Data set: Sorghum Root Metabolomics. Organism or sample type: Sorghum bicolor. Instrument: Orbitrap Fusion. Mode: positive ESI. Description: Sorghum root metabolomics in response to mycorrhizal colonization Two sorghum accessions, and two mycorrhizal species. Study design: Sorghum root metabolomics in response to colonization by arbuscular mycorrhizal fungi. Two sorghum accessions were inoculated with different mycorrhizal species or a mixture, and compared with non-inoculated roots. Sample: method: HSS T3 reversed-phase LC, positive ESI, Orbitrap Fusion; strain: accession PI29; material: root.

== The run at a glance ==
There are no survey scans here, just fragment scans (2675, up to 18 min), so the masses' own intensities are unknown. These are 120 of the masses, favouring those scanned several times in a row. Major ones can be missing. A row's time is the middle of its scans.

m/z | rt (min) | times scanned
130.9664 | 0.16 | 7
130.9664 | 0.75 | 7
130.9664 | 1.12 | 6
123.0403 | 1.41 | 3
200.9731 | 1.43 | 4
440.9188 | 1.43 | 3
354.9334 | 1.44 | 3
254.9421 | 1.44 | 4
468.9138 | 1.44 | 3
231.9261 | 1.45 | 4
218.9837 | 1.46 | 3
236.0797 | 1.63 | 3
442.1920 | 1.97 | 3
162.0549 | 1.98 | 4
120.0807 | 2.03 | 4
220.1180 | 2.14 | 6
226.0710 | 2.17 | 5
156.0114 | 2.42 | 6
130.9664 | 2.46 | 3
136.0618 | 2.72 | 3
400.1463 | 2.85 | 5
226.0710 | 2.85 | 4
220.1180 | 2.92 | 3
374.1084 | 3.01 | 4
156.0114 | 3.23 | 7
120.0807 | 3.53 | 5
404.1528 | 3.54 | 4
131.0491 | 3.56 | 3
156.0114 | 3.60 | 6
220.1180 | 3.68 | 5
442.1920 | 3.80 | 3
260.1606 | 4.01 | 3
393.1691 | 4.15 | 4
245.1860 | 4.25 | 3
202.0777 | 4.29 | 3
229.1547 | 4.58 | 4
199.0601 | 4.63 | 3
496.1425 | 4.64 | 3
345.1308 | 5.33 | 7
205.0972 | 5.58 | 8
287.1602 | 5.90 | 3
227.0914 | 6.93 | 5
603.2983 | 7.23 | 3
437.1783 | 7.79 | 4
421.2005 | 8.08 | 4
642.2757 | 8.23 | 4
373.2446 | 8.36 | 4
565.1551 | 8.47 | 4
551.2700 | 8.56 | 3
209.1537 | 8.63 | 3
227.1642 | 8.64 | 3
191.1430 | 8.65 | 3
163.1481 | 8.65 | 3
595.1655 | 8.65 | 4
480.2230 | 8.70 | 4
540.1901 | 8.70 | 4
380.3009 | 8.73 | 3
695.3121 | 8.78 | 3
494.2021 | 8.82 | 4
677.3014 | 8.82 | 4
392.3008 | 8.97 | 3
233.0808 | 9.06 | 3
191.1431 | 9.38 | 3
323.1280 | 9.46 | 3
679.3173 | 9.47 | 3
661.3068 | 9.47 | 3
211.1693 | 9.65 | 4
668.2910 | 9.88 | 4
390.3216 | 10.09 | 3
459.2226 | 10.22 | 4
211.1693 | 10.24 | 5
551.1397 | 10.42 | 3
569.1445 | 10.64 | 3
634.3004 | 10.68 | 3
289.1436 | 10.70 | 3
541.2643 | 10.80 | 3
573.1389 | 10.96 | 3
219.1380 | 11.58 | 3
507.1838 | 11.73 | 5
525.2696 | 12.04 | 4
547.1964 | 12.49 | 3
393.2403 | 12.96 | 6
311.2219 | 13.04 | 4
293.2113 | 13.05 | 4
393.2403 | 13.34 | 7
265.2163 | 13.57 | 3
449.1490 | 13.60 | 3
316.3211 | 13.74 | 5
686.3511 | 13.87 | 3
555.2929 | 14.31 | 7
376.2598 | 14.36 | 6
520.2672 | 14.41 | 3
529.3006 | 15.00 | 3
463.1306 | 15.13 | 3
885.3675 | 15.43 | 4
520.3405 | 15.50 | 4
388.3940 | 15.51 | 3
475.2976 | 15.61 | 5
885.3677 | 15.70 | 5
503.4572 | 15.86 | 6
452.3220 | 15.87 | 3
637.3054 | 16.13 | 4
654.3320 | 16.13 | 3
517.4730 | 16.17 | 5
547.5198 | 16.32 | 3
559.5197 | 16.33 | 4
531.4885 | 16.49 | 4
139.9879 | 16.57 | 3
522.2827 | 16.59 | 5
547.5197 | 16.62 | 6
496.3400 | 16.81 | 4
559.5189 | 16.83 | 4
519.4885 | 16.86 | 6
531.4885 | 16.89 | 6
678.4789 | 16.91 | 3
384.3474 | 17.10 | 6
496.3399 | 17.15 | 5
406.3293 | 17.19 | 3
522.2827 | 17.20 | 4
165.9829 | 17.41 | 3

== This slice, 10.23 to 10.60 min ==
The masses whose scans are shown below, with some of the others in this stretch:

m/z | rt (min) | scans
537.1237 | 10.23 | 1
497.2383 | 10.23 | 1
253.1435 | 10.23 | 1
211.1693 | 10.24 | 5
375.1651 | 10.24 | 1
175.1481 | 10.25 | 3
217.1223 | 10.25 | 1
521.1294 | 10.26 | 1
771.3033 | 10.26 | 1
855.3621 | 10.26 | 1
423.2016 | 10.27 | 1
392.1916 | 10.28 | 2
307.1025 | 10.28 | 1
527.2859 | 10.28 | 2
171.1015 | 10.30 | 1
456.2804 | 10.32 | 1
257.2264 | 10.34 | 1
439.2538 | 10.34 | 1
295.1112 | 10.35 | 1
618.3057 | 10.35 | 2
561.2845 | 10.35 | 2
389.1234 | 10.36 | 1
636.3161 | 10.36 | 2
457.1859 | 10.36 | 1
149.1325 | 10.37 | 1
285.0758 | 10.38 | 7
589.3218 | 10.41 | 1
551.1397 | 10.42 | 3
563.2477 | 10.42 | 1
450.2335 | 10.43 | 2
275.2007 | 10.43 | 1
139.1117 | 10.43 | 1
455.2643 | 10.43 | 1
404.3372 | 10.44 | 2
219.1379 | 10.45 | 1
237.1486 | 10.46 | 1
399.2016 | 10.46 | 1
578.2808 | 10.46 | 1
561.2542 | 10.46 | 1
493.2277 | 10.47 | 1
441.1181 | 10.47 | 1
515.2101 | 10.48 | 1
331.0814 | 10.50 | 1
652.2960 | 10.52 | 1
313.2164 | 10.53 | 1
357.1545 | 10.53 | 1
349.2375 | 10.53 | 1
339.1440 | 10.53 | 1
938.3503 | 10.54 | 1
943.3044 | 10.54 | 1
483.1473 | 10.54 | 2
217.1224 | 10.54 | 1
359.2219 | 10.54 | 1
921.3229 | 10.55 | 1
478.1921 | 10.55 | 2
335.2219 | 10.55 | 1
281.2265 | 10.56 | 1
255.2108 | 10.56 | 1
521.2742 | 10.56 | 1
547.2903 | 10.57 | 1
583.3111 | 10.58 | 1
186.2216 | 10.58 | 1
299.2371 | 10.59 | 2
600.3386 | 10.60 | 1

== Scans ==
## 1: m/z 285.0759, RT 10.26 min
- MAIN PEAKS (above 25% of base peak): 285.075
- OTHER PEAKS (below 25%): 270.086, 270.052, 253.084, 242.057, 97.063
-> [M+H]+ of C16H12O5; a weak lead is Acacetin, COc1ccc(-c2cc(=O)c3c(O)cc(O)cc3o2)cc1 or something close to it.
Structure candidates for C16H12O5 [M+H]+, most likely first: 0.21 Acacetin, COc1ccc(-c2cc(=O)c3c(O)cc(O)cc3o2)cc1 | 0.08 Genkwanin, COc1cc(O)c2c(=O)cc(-c3ccc(O)cc3)oc2c1 | 0.71 other
Fragment ions: 242.057 C14H10O4+• | 270.052 C15H10O5+• | 285.075 precursor

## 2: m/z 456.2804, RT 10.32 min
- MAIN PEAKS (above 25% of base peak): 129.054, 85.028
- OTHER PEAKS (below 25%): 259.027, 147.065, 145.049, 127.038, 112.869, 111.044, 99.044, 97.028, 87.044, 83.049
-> [M+NH4]+ of C20H38O10; a weak lead is CCCCCCCCOC1OC(COC2OC(C)C(O)C(O)C2O)C(O)C(O)C1O or something close to it. Likely class: Fatty Acyls.
Structure candidates for C20H38O10 [M+NH4]+, most likely first: 0.17 CCCCCCCCOC1OC(COC2OC(C)C(O)C(O)C2O)C(O)C(O)C1O | 0.05 CCCCCCCCOC1OC(CO)C(O)C(O)C1OC1OC(C)C(O)C(O)C1O | 0.05 CCCCCCCCOC1OC(CO)C(OC2OC(C)C(O)C(O)C2O)C(O)C1O | 0.04 CCCCCCCCOC1OC(CO)C(O)C(OC2OC(C)C(O)C(O)C2O)C1O | 0.69 other
Fragment ions: 83.049 C5H7O+ | 85.028 C4H5O2+ | 97.028 C5H5O2+ | 111.044 C6H7O2+ | 127.038 C6H7O3+ | 129.054 C6H9O3+ | 145.049 C6H9O4+ | 147.065 C6H11O4+

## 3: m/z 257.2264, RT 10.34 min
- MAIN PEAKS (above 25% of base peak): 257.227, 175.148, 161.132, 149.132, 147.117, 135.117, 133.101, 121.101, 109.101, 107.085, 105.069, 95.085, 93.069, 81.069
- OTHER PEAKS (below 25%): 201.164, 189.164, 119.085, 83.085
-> The ion is C19H29+. Likely class: Steroids and steroid derivatives.
Structure candidates, most likely first: 0.11 Androstane-3,17-diol, CC12CCC3C(CCC4CC(O)CCC43C)C1CCC2O as [M+H-2H2O]+ | 0.09 CC12CCCC1C1CC=C3CC(O)CCC3(C)C1CC2 as [M+H-H2O]+ | 0.09 CC12CCCC=C1CCC1C2CCC2(C)C(O)CCC12 as [M+H-H2O]+ | 0.71 other
Fragment ions: 81.069 C6H9+ (loss of C13H20) | 83.085 C6H11+ (loss of C13H18) | 93.069 C7H9+ (loss of C12H20) | 95.085 C7H11+ (loss of C12H18) | 105.069 C8H9+ (loss of C11H20) | 107.085 C8H11+ (loss of C11H18) | 109.101 C8H13+ (loss of C11H16) | 119.085 C9H11+ (loss of C10H18) | 121.101 C9H13+ (loss of C10H16) | 133.101 C10H13+ (loss of C9H16) | 135.117 C10H15+ (loss of C9H14) | 147.117 C11H15+ (loss of C8H14) | 149.132 C11H17+ (loss of C8H12) | 161.132 C12H17+ (loss of C7H12) | 175.148 C13H19+ (loss of C6H10) | 189.164 C14H21+ (loss of C5H8) | 257.227 precursor

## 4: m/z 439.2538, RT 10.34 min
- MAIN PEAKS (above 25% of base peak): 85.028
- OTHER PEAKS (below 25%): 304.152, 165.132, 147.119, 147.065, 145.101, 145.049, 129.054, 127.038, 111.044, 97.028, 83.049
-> Comes out with scan 2, and together they fit one molecule, C20H38O10, as [M+NH4]+ there and [M+H]+ here. So this ion is probably C20H39O10+.
Structure candidates for C20H38O10 [M+H]+, most likely first: 0.11 CCCCCCCCOC1OC(CO)C(O)C(O)C1OC1OC(C)C(O)C(O)C1O | 0.04 CCCCCCCCOC1OC(CO)C(OC2OC(C)C(O)C(O)C2O)C(O)C1O | 0.04 CCCCCCCCOC1OC(COC2OC(C)C(O)C(O)C2O)C(O)C(O)C1O | 0.03 CCCCCCCCOC1OC(CO)C(O)C(OC2OC(C)C(O)C(O)C2O)C1O | 0.78 other
Fragment ions: 83.049 C5H7O+ | 85.028 C4H5O2+ | 97.028 C5H5O2+ | 111.044 C6H7O2+ | 127.038 C6H7O3+ | 129.054 C6H9O3+ | 145.049 C6H9O4+ | 145.101 C11H13+ | 147.065 C6H11O4+

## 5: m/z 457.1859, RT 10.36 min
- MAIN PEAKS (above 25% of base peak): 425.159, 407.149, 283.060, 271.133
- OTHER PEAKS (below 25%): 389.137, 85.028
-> The ion is C25H29O8+.
Fragment ions: 271.133 C17H19O3+ (loss of C8H10O5) | 283.060 C16H11O5+ (loss of C9H18O3) | 425.159 C24H25O7+ (loss of CH4O)

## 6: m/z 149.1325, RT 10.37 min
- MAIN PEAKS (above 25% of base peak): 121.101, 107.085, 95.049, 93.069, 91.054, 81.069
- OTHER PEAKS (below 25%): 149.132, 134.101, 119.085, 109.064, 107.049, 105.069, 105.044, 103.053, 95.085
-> The ion is C11H17+.
Fragment ions: 81.069 C6H9+ (loss of C5H8) | 91.054 C7H7+ (loss of C4H10) | 93.069 C7H9+ (loss of C4H8) | 95.085 C7H11+ (loss of C4H6) | 105.069 C8H9+ (loss of C3H8) | 107.085 C8H11+ (loss of C3H6) | 119.085 C9H11+ (loss of C2H6) | 121.101 C9H13+ (loss of C2H4) | 149.132 precursor

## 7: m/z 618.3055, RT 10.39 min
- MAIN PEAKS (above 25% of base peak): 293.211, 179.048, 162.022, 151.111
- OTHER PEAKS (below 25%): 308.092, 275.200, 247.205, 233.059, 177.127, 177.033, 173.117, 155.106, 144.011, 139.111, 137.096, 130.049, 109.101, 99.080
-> C28H48N3O10S+; most likely C28H47N3O10S as [M+H]+. No structure assigned. Likely class: Carboxylic acids and derivatives.
Structure candidates for C28H47N3O10S [M+H]+, most likely first: 0.13 CCCCCC(=O)C=CC(SCC(NC(=O)CCC(N)C(=O)O)C(=O)NCC(=O)O)C(O)CCCCCCCC(=O)O (in silico) | 0.03 CCCCCC(=O)CC(SCC(NC(=O)CCC(N)C(=O)O)C(=O)NCC(=O)O)C1OC1CCCCCCCC(=O)O (in silico) | 0.84 other
Fragment ions: 99.080 C6H11O+ | 109.101 C8H13+ | 130.049 C5H8NO3+ | 137.096 C9H13O+ | 139.111 C9H15O+ | 144.011 C5H6NO2S+ | 151.111 C10H15O+ | 155.106 C9H15O2+ | 162.022 C5H8NO3S+ | 173.117 C9H17O3+ | 177.127 C12H17O+ | 247.205 C17H27O+ | 275.200 C18H27O2+ | 293.211 C18H29O3+

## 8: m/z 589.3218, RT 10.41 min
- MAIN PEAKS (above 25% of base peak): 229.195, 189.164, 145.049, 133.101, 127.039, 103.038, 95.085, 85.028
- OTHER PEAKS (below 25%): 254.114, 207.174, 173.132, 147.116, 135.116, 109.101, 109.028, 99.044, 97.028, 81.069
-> The ion is C29H49O12+.
Fragment ions: 81.069 C6H9+ | 85.028 C4H5O2+ | 95.085 C7H11+ | 97.028 C5H5O2+ | 99.044 C5H7O2+ | 103.038 C4H7O3+ | 109.028 C6H5O2+ | 109.101 C8H13+ | 127.039 C6H7O3+ | 133.101 C10H13+ | 135.116 C10H15+ | 145.049 C6H9O4+ | 147.116 C11H15+ | 173.132 C13H17+ | 189.164 C14H21+ | 207.174 C14H23O+ | 229.195 C17H25+ | 254.114 C13H18O5+•

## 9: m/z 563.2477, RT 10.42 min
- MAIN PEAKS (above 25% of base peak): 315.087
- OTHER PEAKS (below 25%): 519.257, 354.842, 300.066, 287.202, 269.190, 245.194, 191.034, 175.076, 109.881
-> Tentative composition C27H40NaO11+. This ion alone may not settle the call.

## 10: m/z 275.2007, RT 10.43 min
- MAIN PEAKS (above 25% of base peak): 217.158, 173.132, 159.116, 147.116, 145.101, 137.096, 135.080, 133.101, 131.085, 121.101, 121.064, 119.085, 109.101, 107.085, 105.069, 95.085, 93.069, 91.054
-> The ion is C18H27O2+.
Fragment ions: 91.054 C7H7+ (loss of C11H20O2) | 93.069 C7H9+ (loss of C11H18O2) | 95.085 C7H11+ (loss of C11H16O2) | 105.069 C8H9+ (loss of C10H18O2) | 107.085 C8H11+ (loss of C10H16O2) | 109.101 C8H13+ (loss of C10H14O2) | 119.085 C9H11+ (loss of C9H16O2) | 121.064 C8H9O+ (loss of C10H18O) | 121.101 C9H13+ (loss of C9H14O2) | 131.085 C10H11+ (loss of C8H16O2) | 133.101 C10H13+ (loss of C8H14O2) | 135.080 C9H11O+ (loss of C9H16O) | 137.096 C9H13O+ (loss of C9H14O) | 145.101 C11H13+ (loss of C7H14O2) | 147.116 C11H15+ (loss of C7H12O2) | 159.116 C12H15+ (loss of C6H12O2) | 173.132 C13H17+ (loss of C5H10O2) | 217.158 C15H21O+ (loss of C3H6O)

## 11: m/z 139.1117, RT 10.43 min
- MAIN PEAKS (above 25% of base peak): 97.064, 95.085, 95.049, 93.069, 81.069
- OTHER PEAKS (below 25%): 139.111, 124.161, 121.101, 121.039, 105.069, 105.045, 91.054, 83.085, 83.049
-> The ion is C9H15O+.
Fragment ions: 81.069 C6H9+ (loss of C3H6O) | 83.049 C5H7O+ (loss of C4H8) | 91.054 C7H7+ | 93.069 C7H9+ (loss of C2H6O) | 95.049 C6H7O+ (loss of C3H8) | 95.085 C7H11+ (loss of C2H4O) | 97.064 C6H9O+ (loss of C3H6) | 105.069 C8H9+ | 121.101 C9H13+ (loss of H2O) | 139.111 precursor

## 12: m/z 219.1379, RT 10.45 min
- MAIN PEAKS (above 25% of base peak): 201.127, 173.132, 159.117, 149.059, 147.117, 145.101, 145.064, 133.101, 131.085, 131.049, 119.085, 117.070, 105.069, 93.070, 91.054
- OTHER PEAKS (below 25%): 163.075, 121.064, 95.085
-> The ion is C14H19O2+.
Fragment ions: 91.054 C7H7+ (loss of C7H12O2) | 93.070 C7H9+ (loss of C7H10O2) | 95.085 C7H11+ (loss of C7H8O2) | 105.069 C8H9+ (loss of C6H10O2) | 117.070 C9H9+ (loss of C5H10O2) | 119.085 C9H11+ (loss of C5H8O2) | 121.064 C8H9O+ (loss of C6H10O) | 131.049 C9H7O+ (loss of C5H12O) | 131.085 C10H11+ (loss of C4H8O2) | 133.101 C10H13+ (loss of C4H6O2) | 145.064 C10H9O+ (loss of C4H10O) | 145.101 C11H13+ (loss of C3H6O2) | 147.117 C11H15+ (loss of C3H4O2) | 149.059 C9H9O2+ (loss of C5H10) | 159.117 C12H15+ (loss of C2H4O2) | 163.075 C10H11O2+ (loss of C4H8) | 173.132 C13H17+ (loss of CH2O2) | 201.127 C14H17O+ (loss of H2O)

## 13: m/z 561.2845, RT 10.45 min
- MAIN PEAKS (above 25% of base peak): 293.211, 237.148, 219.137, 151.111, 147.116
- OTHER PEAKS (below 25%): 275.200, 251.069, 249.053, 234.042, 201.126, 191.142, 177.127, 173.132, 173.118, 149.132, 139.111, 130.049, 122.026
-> Candidate ion formulas, none certain: C26H45N2O9S+, score 0.09. Low-mass fragments fit 173.132 C13H17+, 151.111 C10H15O+, 149.132 C11H17+, 147.116 C11H15+, 130.049 C5H8NO3+.

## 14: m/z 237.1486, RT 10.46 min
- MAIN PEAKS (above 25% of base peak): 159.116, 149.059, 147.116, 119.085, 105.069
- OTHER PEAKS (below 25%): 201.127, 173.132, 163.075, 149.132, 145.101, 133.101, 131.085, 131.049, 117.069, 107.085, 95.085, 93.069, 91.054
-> The ion is C14H21O3+.
Fragment ions: 91.054 C7H7+ (loss of C7H14O3) | 93.069 C7H9+ (loss of C7H12O3) | 95.085 C7H11+ (loss of C7H10O3) | 105.069 C8H9+ (loss of C6H12O3) | 107.085 C8H11+ (loss of C6H10O3) | 117.069 C9H9+ (loss of C5H12O3) | 119.085 C9H11+ (loss of C5H10O3) | 131.085 C10H11+ (loss of C4H10O3) | 133.101 C10H13+ (loss of C4H8O3) | 145.101 C11H13+ (loss of C3H8O3) | 147.116 C11H15+ (loss of C3H6O3) | 149.059 C9H9O2+ (loss of C5H12O) | 149.132 C11H17+ (loss of C3H4O3) | 159.116 C12H15+ (loss of C2H6O3) | 163.075 C10H11O2+ (loss of C4H10O) | 173.132 C13H17+ (loss of CH2O2 + H2O) | 201.127 C14H17O+ (loss of 2 H2O)

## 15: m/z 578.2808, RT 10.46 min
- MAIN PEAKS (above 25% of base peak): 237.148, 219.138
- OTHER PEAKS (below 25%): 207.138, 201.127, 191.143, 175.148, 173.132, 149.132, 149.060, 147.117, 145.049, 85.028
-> C26H44NO13+; most likely C26H40O13 as [M+NH4]+. No structure assigned.
Fragment ions: 147.117 C11H15+ | 149.132 C11H17+ | 173.132 C13H17+ | 191.143 C13H19O+ | 201.127 C14H17O+ | 219.138 C14H19O2+ | 237.148 C14H21O3+

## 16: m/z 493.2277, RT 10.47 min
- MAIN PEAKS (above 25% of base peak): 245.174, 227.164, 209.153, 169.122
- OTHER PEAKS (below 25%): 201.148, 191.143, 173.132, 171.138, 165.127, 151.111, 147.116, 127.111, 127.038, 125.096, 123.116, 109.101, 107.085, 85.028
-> The ion is C22H37O12+.
Fragment ions: 85.028 C4H5O2+ | 107.085 C8H11+ | 109.101 C8H13+ | 123.116 C9H15+ | 125.096 C8H13O+ | 127.038 C6H7O3+ | 127.111 C8H15O+ | 147.116 C11H15+ | 151.111 C10H15O+ | 165.127 C11H17O+ | 169.122 C10H17O2+ | 171.138 C10H19O2+ | 173.132 C13H17+ | 191.143 C13H19O+ | 201.148 C11H21O3+ | 209.153 C13H21O2+ | 227.164 C13H23O3+ | 245.174 C13H25O4+

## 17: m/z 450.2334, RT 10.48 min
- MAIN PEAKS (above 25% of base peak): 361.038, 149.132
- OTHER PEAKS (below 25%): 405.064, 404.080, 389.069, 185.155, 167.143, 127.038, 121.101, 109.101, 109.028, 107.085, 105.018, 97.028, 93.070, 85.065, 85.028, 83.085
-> C20H36NO10+; most likely C20H32O10 as [M+NH4]+. No structure assigned.
Fragment ions: 83.085 C6H11+ | 85.028 C4H5O2+ | 85.065 C5H9O+ | 93.070 C7H9+ | 97.028 C5H5O2+ | 105.018 C3H5O4+ | 107.085 C8H11+ | 109.028 C6H5O2+ | 109.101 C8H13+ | 121.101 C9H13+ | 127.038 C6H7O3+ | 149.132 C11H17+ | 167.143 C11H19O+

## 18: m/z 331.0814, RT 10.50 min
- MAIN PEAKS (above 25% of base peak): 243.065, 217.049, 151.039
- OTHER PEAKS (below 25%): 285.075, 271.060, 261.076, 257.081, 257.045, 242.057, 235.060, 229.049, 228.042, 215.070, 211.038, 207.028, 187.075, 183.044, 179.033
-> The ion is C17H15O7+.
Fragment ions: 151.039 C8H7O3+ (loss of C9H8O4) | 179.033 C9H7O4+ (loss of C8H8O3) | 183.044 C12H7O2+ (loss of C5H8O5) | 187.075 C12H11O2+ (loss of C5H4O5) | 207.028 C10H7O5+ (loss of C7H8O2) | 211.038 C13H7O3+ (loss of C4H8O4) | 215.070 C13H11O3+ (loss of C4H4O4) | 217.049 C12H9O4+ (loss of C5H6O3) | 229.049 C13H9O4+ (loss of C4H6O3) | 235.060 C12H11O5+ (loss of C5H4O2) | 243.065 C14H11O4+ (loss of C3H4O3) | 257.081 C15H13O4+ (loss of C2H2O3) | 261.076 C14H13O5+ (loss of C3H2O2) | 285.075 C16H13O5+ (loss of CH2O2)

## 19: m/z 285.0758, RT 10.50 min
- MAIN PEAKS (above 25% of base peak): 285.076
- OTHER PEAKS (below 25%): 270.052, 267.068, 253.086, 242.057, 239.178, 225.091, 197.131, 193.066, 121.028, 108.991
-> [M+H]+ of C16H12O5; a weak lead is Acacetin, COc1ccc(-c2cc(=O)c3c(O)cc(O)cc3o2)cc1 or something close to it.
Structure candidates for C16H12O5 [M+H]+, most likely first: 0.21 Acacetin, COc1ccc(-c2cc(=O)c3c(O)cc(O)cc3o2)cc1 | 0.08 Genkwanin, COc1cc(O)c2c(=O)cc(-c3ccc(O)cc3)oc2c1 | 0.71 other
Fragment ions: 242.057 C14H10O4+• | 270.052 C15H10O5+• | 285.076 precursor

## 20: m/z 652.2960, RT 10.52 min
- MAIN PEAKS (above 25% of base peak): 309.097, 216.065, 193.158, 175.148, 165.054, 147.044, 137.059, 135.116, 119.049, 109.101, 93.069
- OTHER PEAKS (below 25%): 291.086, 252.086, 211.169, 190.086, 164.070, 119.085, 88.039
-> The ion is C32H46NO13+.
Fragment ions: 88.039 C3H6NO2+ | 93.069 C7H9+ | 109.101 C8H13+ | 119.049 C8H7O+ | 119.085 C9H11+ | 135.116 C10H15+ | 137.059 C8H9O2+ | 147.044 C9H7O2+ | 164.070 C9H10NO2+ | 165.054 C9H9O3+ | 175.148 C13H19+ | 190.086 C11H12NO2+ | 193.158 C13H21O+ | 211.169 C13H23O2+ | 216.065 C12H10NO3+ | 252.086 C12H14NO5+ | 309.097 C15H17O7+

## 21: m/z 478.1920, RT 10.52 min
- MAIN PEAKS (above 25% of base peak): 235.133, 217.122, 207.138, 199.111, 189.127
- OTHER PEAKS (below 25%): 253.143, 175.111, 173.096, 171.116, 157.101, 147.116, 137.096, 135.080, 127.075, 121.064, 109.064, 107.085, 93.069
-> Tentative composition C20H32NO12+.
Fragment ions: 93.069 C7H9+ | 107.085 C8H11+ | 109.064 C7H9O+ | 121.064 C8H9O+ | 127.075 C7H11O2+ | 135.080 C9H11O+ | 137.096 C9H13O+ | 147.116 C11H15+ | 157.101 C12H13+ | 171.116 C13H15+ | 173.096 C12H13O+ | 175.111 C12H15O+ | 189.127 C13H17O+ | 199.111 C14H15O+ | 207.138 C13H19O2+ | 217.122 C14H17O2+ | 235.133 C14H19O3+ | 253.143 C14H21O4+

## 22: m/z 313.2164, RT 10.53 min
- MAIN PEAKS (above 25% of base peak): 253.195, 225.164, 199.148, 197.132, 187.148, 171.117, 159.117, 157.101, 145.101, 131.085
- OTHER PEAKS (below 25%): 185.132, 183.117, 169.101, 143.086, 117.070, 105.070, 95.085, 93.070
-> The ion is C21H29O2+.
Fragment ions: 93.070 C7H9+ | 95.085 C7H11+ | 105.070 C8H9+ | 117.070 C9H9+ (loss of C12H20O2) | 131.085 C10H11+ (loss of C11H18O2) | 143.086 C11H11+ (loss of C10H18O2) | 145.101 C11H13+ (loss of C10H16O2) | 157.101 C12H13+ (loss of C9H16O2) | 159.117 C12H15+ (loss of C9H14O2) | 169.101 C13H13+ (loss of C8H16O2) | 171.117 C13H15+ (loss of C8H14O2) | 183.117 C14H15+ (loss of C7H14O2) | 185.132 C14H17+ (loss of C7H12O2) | 187.148 C14H19+ (loss of C7H10O2) | 197.132 C15H17+ (loss of C6H12O2) | 199.148 C15H19+ (loss of C6H10O2) | 225.164 C17H21+ (loss of C4H8O2)

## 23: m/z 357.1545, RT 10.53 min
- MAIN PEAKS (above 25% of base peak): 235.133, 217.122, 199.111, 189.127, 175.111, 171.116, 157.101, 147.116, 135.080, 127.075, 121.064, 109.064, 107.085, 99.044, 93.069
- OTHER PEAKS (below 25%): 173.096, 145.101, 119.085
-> C17H25O8+; most likely C17H24O8 as [M+H]+. No structure assigned.
Fragment ions: 93.069 C7H9+ | 99.044 C5H7O2+ | 107.085 C8H11+ | 109.064 C7H9O+ | 119.085 C9H11+ | 121.064 C8H9O+ | 127.075 C7H11O2+ | 135.080 C9H11O+ | 145.101 C11H13+ | 147.116 C11H15+ | 157.101 C12H13+ | 171.116 C13H15+ (loss of C4H10O8) | 173.096 C12H13O+ (loss of C5H12O7) | 175.111 C12H15O+ (loss of C5H10O7) | 189.127 C13H17O+ (loss of C4H8O7) | 199.111 C14H15O+ | 217.122 C14H17O2+ (loss of C3H8O6) | 235.133 C14H19O3+ (loss of C3H6O5)

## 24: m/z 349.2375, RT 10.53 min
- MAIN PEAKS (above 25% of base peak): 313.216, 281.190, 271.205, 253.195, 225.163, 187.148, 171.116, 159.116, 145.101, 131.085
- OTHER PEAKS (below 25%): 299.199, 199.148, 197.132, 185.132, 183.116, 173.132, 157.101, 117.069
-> The ion is C21H33O4+.
Fragment ions: 117.069 C9H9+ | 131.085 C10H11+ | 145.101 C11H13+ | 157.101 C12H13+ (loss of C9H20O4) | 159.116 C12H15+ (loss of C9H18O4) | 171.116 C13H15+ (loss of C8H18O4) | 173.132 C13H17+ (loss of C8H16O4) | 183.116 C14H15+ | 185.132 C14H17+ (loss of C7H16O4) | 187.148 C14H19+ (loss of C7H14O4) | 199.148 C15H19+ (loss of C6H14O4) | 253.195 C19H25+ | 271.205 C19H27O+ (loss of C2H6O3) | 281.190 C20H25O+ | 299.199 C20H27O2+ | 313.216 C21H29O2+ (loss of 2 H2O)

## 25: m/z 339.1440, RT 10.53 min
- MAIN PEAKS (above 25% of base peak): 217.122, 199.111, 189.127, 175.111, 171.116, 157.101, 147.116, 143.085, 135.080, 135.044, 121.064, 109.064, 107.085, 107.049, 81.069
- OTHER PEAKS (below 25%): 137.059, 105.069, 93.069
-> Elutes with scan 23, and the two masses fit one molecule, C17H24O8, as [M+H]+ there and [M+H-H2O]+ here. That would make the ion C17H23O7+.
Fragment ions: 81.069 C6H9+ | 93.069 C7H9+ | 105.069 C8H9+ | 107.049 C7H7O+ | 107.085 C8H11+ | 109.064 C7H9O+ | 121.064 C8H9O+ | 135.044 C8H7O2+ | 135.080 C9H11O+ | 137.059 C8H9O2+ | 143.085 C11H11+ (loss of C6H12O7) | 147.116 C11H15+ (loss of C6H8O7) | 157.101 C12H13+ (loss of C5H10O7) | 171.116 C13H15+ (loss of C4H8O7) | 175.111 C12H15O+ (loss of C5H8O6) | 189.127 C13H17O+ (loss of C4H6O6) | 199.111 C14H15O+ (loss of C3H8O6) | 217.122 C14H17O2+ (loss of C3H6O5)

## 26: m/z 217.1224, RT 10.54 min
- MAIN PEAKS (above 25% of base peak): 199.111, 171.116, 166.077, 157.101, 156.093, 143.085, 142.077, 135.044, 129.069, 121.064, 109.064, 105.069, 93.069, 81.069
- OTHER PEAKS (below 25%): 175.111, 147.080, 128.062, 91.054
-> The ion is C14H17O2+.
Fragment ions: 81.069 C6H9+ (loss of C8H8O2) | 91.054 C7H7+ (loss of C7H10O2) | 93.069 C7H9+ (loss of C7H8O2) | 105.069 C8H9+ (loss of C6H8O2) | 109.064 C7H9O+ (loss of C7H8O) | 121.064 C8H9O+ (loss of C6H8O) | 128.062 C10H8+• | 129.069 C10H9+ (loss of C4H8O2) | 135.044 C8H7O2+ (loss of C6H10) | 142.077 C11H10+• | 143.085 C11H11+ (loss of C3H6O2) | 147.080 C10H11O+ (loss of C4H6O) | 156.093 C12H12+• | 157.101 C12H13+ (loss of C2H4O2) | 166.077 C13H10+• | 171.116 C13H15+ (loss of CH2O2) | 175.111 C12H15O+ (loss of C2H2O) | 199.111 C14H15O+ (loss of H2O)

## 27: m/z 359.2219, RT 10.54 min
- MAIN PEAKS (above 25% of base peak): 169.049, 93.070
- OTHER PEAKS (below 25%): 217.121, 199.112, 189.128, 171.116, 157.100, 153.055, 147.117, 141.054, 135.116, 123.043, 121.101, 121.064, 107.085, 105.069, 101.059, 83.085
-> C22H31O4+; most likely C22H30O4 as [M+H]+. No structure assigned.
Structure candidates for C22H30O4 [M+H]+, most likely first: 0.09 C=C1CCCC2C(C)C(C)(CC3=C(O)C(=O)C=C(OC)C3=O)CCC12C | 0.04 sorgoleone, C=CCC=CCC=CCCCCCCCC1=C(O)C(=O)C=C(OC)C1=O | 0.87 other
Fragment ions: 83.085 C6H11+ | 93.070 C7H9+ | 101.059 C5H9O2+ | 105.069 C8H9+ | 107.085 C8H11+ | 121.064 C8H9O+ | 121.101 C9H13+ | 123.043 C7H7O2+ | 135.116 C10H15+ | 141.054 C7H9O3+ | 147.117 C11H15+ | 153.055 C8H9O3+ | 157.100 C12H13+ | 169.049 C8H9O4+ (loss of C14H22) | 171.116 C13H15+ (loss of C9H16O4) | 189.128 C13H17O+ (loss of C9H14O3) | 199.112 C14H15O+ (loss of C8H16O3) | 217.121 C14H17O2+ (loss of C8H14O2)

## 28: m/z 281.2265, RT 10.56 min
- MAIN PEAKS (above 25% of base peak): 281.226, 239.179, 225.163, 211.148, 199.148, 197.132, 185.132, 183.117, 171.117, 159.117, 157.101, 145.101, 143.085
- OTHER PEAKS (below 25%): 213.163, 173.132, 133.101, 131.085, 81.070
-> The ion is C21H29+.
Fragment ions: 81.070 C6H9+ | 131.085 C10H11+ (loss of C11H18) | 133.101 C10H13+ (loss of C11H16) | 143.085 C11H11+ (loss of C10H18) | 145.101 C11H13+ (loss of C10H16) | 157.101 C12H13+ (loss of C9H16) | 159.117 C12H15+ (loss of C9H14) | 171.117 C13H15+ (loss of C8H14) | 173.132 C13H17+ (loss of C8H12) | 183.117 C14H15+ (loss of C7H14) | 185.132 C14H17+ (loss of C7H12) | 197.132 C15H17+ (loss of C6H12) | 199.148 C15H19+ (loss of C6H10) | 211.148 C16H19+ (loss of C5H10) | 213.163 C16H21+ (loss of C5H8) | 225.163 C17H21+ (loss of C4H8) | 239.179 C18H23+ (loss of C3H6) | 281.226 precursor

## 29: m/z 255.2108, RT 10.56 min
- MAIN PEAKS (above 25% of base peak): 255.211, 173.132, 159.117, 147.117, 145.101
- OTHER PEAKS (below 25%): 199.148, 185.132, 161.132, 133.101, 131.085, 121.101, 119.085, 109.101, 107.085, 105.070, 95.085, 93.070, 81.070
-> The ion is C19H27+. Likely class: Steroids and steroid derivatives.
Fragment ions: 81.070 C6H9+ (loss of C13H18) | 93.070 C7H9+ (loss of C12H18) | 95.085 C7H11+ (loss of C12H16) | 105.070 C8H9+ (loss of C11H18) | 107.085 C8H11+ (loss of C11H16) | 109.101 C8H13+ (loss of C11H14) | 119.085 C9H11+ (loss of C10H16) | 121.101 C9H13+ (loss of C10H14) | 131.085 C10H11+ (loss of C9H16) | 133.101 C10H13+ (loss of C9H14) | 145.101 C11H13+ (loss of C8H14) | 147.117 C11H15+ (loss of C8H12) | 159.117 C12H15+ (loss of C7H12) | 161.132 C12H17+ (loss of C7H10) | 173.132 C13H17+ (loss of C6H10) | 185.132 C14H17+ (loss of C5H10) | 199.148 C15H19+ (loss of C4H8) | 255.211 precursor

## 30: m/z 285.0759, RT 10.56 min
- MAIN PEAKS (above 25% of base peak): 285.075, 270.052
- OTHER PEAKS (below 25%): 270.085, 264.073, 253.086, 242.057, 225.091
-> [M+H]+ of C16H12O5; a weak lead is Acacetin, COc1ccc(-c2cc(=O)c3c(O)cc(O)cc3o2)cc1 or something close to it.
Structure candidates for C16H12O5 [M+H]+, most likely first: 0.21 Acacetin, COc1ccc(-c2cc(=O)c3c(O)cc(O)cc3o2)cc1 | 0.08 Genkwanin, COc1cc(O)c2c(=O)cc(-c3ccc(O)cc3)oc2c1 | 0.71 other
Fragment ions: 242.057 C14H10O4+• | 270.052 C15H10O5+• | 285.075 precursor

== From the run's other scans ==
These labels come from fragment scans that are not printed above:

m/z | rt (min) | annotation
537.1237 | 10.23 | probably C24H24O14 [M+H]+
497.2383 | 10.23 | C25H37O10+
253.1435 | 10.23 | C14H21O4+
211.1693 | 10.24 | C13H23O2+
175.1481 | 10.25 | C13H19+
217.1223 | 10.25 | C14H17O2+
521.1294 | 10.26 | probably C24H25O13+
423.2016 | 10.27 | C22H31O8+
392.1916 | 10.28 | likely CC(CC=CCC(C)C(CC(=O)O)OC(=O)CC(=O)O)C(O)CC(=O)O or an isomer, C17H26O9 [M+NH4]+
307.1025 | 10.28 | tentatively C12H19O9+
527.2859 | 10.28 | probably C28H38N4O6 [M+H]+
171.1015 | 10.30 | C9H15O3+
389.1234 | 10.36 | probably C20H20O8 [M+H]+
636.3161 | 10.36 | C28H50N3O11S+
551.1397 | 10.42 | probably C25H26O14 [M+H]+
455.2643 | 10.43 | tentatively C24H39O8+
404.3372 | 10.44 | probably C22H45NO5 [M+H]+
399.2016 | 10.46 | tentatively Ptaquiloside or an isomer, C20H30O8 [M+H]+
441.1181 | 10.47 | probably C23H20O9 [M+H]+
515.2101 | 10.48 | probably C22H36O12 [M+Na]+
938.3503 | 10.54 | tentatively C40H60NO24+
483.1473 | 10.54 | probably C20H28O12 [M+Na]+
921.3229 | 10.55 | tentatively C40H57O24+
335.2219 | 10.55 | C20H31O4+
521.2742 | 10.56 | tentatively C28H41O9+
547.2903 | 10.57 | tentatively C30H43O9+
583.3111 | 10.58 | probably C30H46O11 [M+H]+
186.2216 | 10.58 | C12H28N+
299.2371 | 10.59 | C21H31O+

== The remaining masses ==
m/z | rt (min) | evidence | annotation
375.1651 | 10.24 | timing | probably [M+H]+ of the molecule that gives 392.1916 (C17H26O9)
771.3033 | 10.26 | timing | probably [2M+Na]+ of the molecule that gives 392.1916 (C17H26O9)
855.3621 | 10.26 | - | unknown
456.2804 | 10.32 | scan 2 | tentatively CCCCCCCCOC1OC(COC2OC(C)C(O)C(O)C2O)C(O)C(O)C1O or an isomer, C20H38O10 [M+NH4]+
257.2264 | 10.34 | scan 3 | C19H29+
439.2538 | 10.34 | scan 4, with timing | probably [M+H]+ of the molecule that gives 456.2804 (C20H38O10)
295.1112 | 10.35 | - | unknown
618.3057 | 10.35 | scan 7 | probably C28H47N3O10S [M+H]+
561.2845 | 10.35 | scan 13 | unknown
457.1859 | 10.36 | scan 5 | C25H29O8+
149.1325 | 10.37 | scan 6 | C11H17+
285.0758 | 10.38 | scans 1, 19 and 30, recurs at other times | tentatively Acacetin or an isomer, C16H12O5 [M+H]+ (perhaps background, or a peak's tail)
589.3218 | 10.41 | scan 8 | C29H49O12+
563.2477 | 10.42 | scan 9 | tentatively C27H40NaO11+
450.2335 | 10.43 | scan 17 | probably C20H32O10 [M+NH4]+
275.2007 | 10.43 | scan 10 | C18H27O2+
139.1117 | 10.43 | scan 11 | C9H15O+
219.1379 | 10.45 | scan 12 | C14H19O2+
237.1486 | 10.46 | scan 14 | C14H21O3+
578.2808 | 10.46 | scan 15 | probably C26H40O13 [M+NH4]+
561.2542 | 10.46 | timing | probably [M+H]+ of the molecule that gives 578.2808 (C26H40O13)
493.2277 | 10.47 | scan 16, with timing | probably [M+H]+ of the molecule that gives 515.2101 (C22H36O12)
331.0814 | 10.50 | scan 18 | C17H15O7+
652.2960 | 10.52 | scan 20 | C32H46NO13+
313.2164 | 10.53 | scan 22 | C21H29O2+
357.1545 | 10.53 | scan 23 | probably C17H24O8 [M+H]+
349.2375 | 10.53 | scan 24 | C21H33O4+
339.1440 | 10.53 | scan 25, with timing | probably [M+H-H2O]+ of the molecule that gives 357.1545 (C17H24O8)
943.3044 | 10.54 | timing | probably [2M+Na]+ of the molecule that gives 483.1473 (C20H28O12)
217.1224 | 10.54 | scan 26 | C14H17O2+
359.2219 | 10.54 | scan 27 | probably C22H30O4 [M+H]+
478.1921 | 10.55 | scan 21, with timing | probably [M+NH4]+ of the molecule that gives 483.1473 (C20H28O12)
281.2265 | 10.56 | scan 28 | C21H29+
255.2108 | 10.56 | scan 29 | C19H27+
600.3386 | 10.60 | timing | probably [M+NH4]+ of the molecule that gives 583.3111 (C30H46O11)

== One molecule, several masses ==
- At 10.28 min, 3 masses probably come from one molecule, likely CC(CC=CCC(C)C(CC(=O)O)OC(=O)CC(=O)O)C(O)CC(=O)O or an isomer (C17H26O9): 392.1916 [M+NH4]+, 375.1651 [M+H]+ and 771.3033 [2M+Na]+.
- At 10.32 min, 2 masses probably come from one molecule, tentatively CCCCCCCCOC1OC(COC2OC(C)C(O)C(O)C2O)C(O)C(O)C1O or an isomer (C20H38O10): 456.2804 [M+NH4]+ and 439.2538 [M+H]+.
- At 10.46 min, 2 masses probably come from one molecule, C26H40O13: 578.2808 [M+NH4]+ and 561.2542 [M+H]+.
- At 10.48 min, 2 masses probably come from one molecule, C22H36O12: 515.2101 [M+Na]+ and 493.2277 [M+H]+.
- At 10.53 min, 2 masses probably come from one molecule, C17H24O8: 357.1545 [M+H]+ and 339.1440 [M+H-H2O]+.
- At 10.54 min, 3 masses probably come from one molecule, C20H28O12: 483.1473 [M+Na]+, 478.1921 [M+NH4]+ and 943.3044 [2M+Na]+.
- At 10.58 min, 2 masses probably come from one molecule, C30H46O11: 583.3111 [M+H]+ and 600.3386 [M+NH4]+.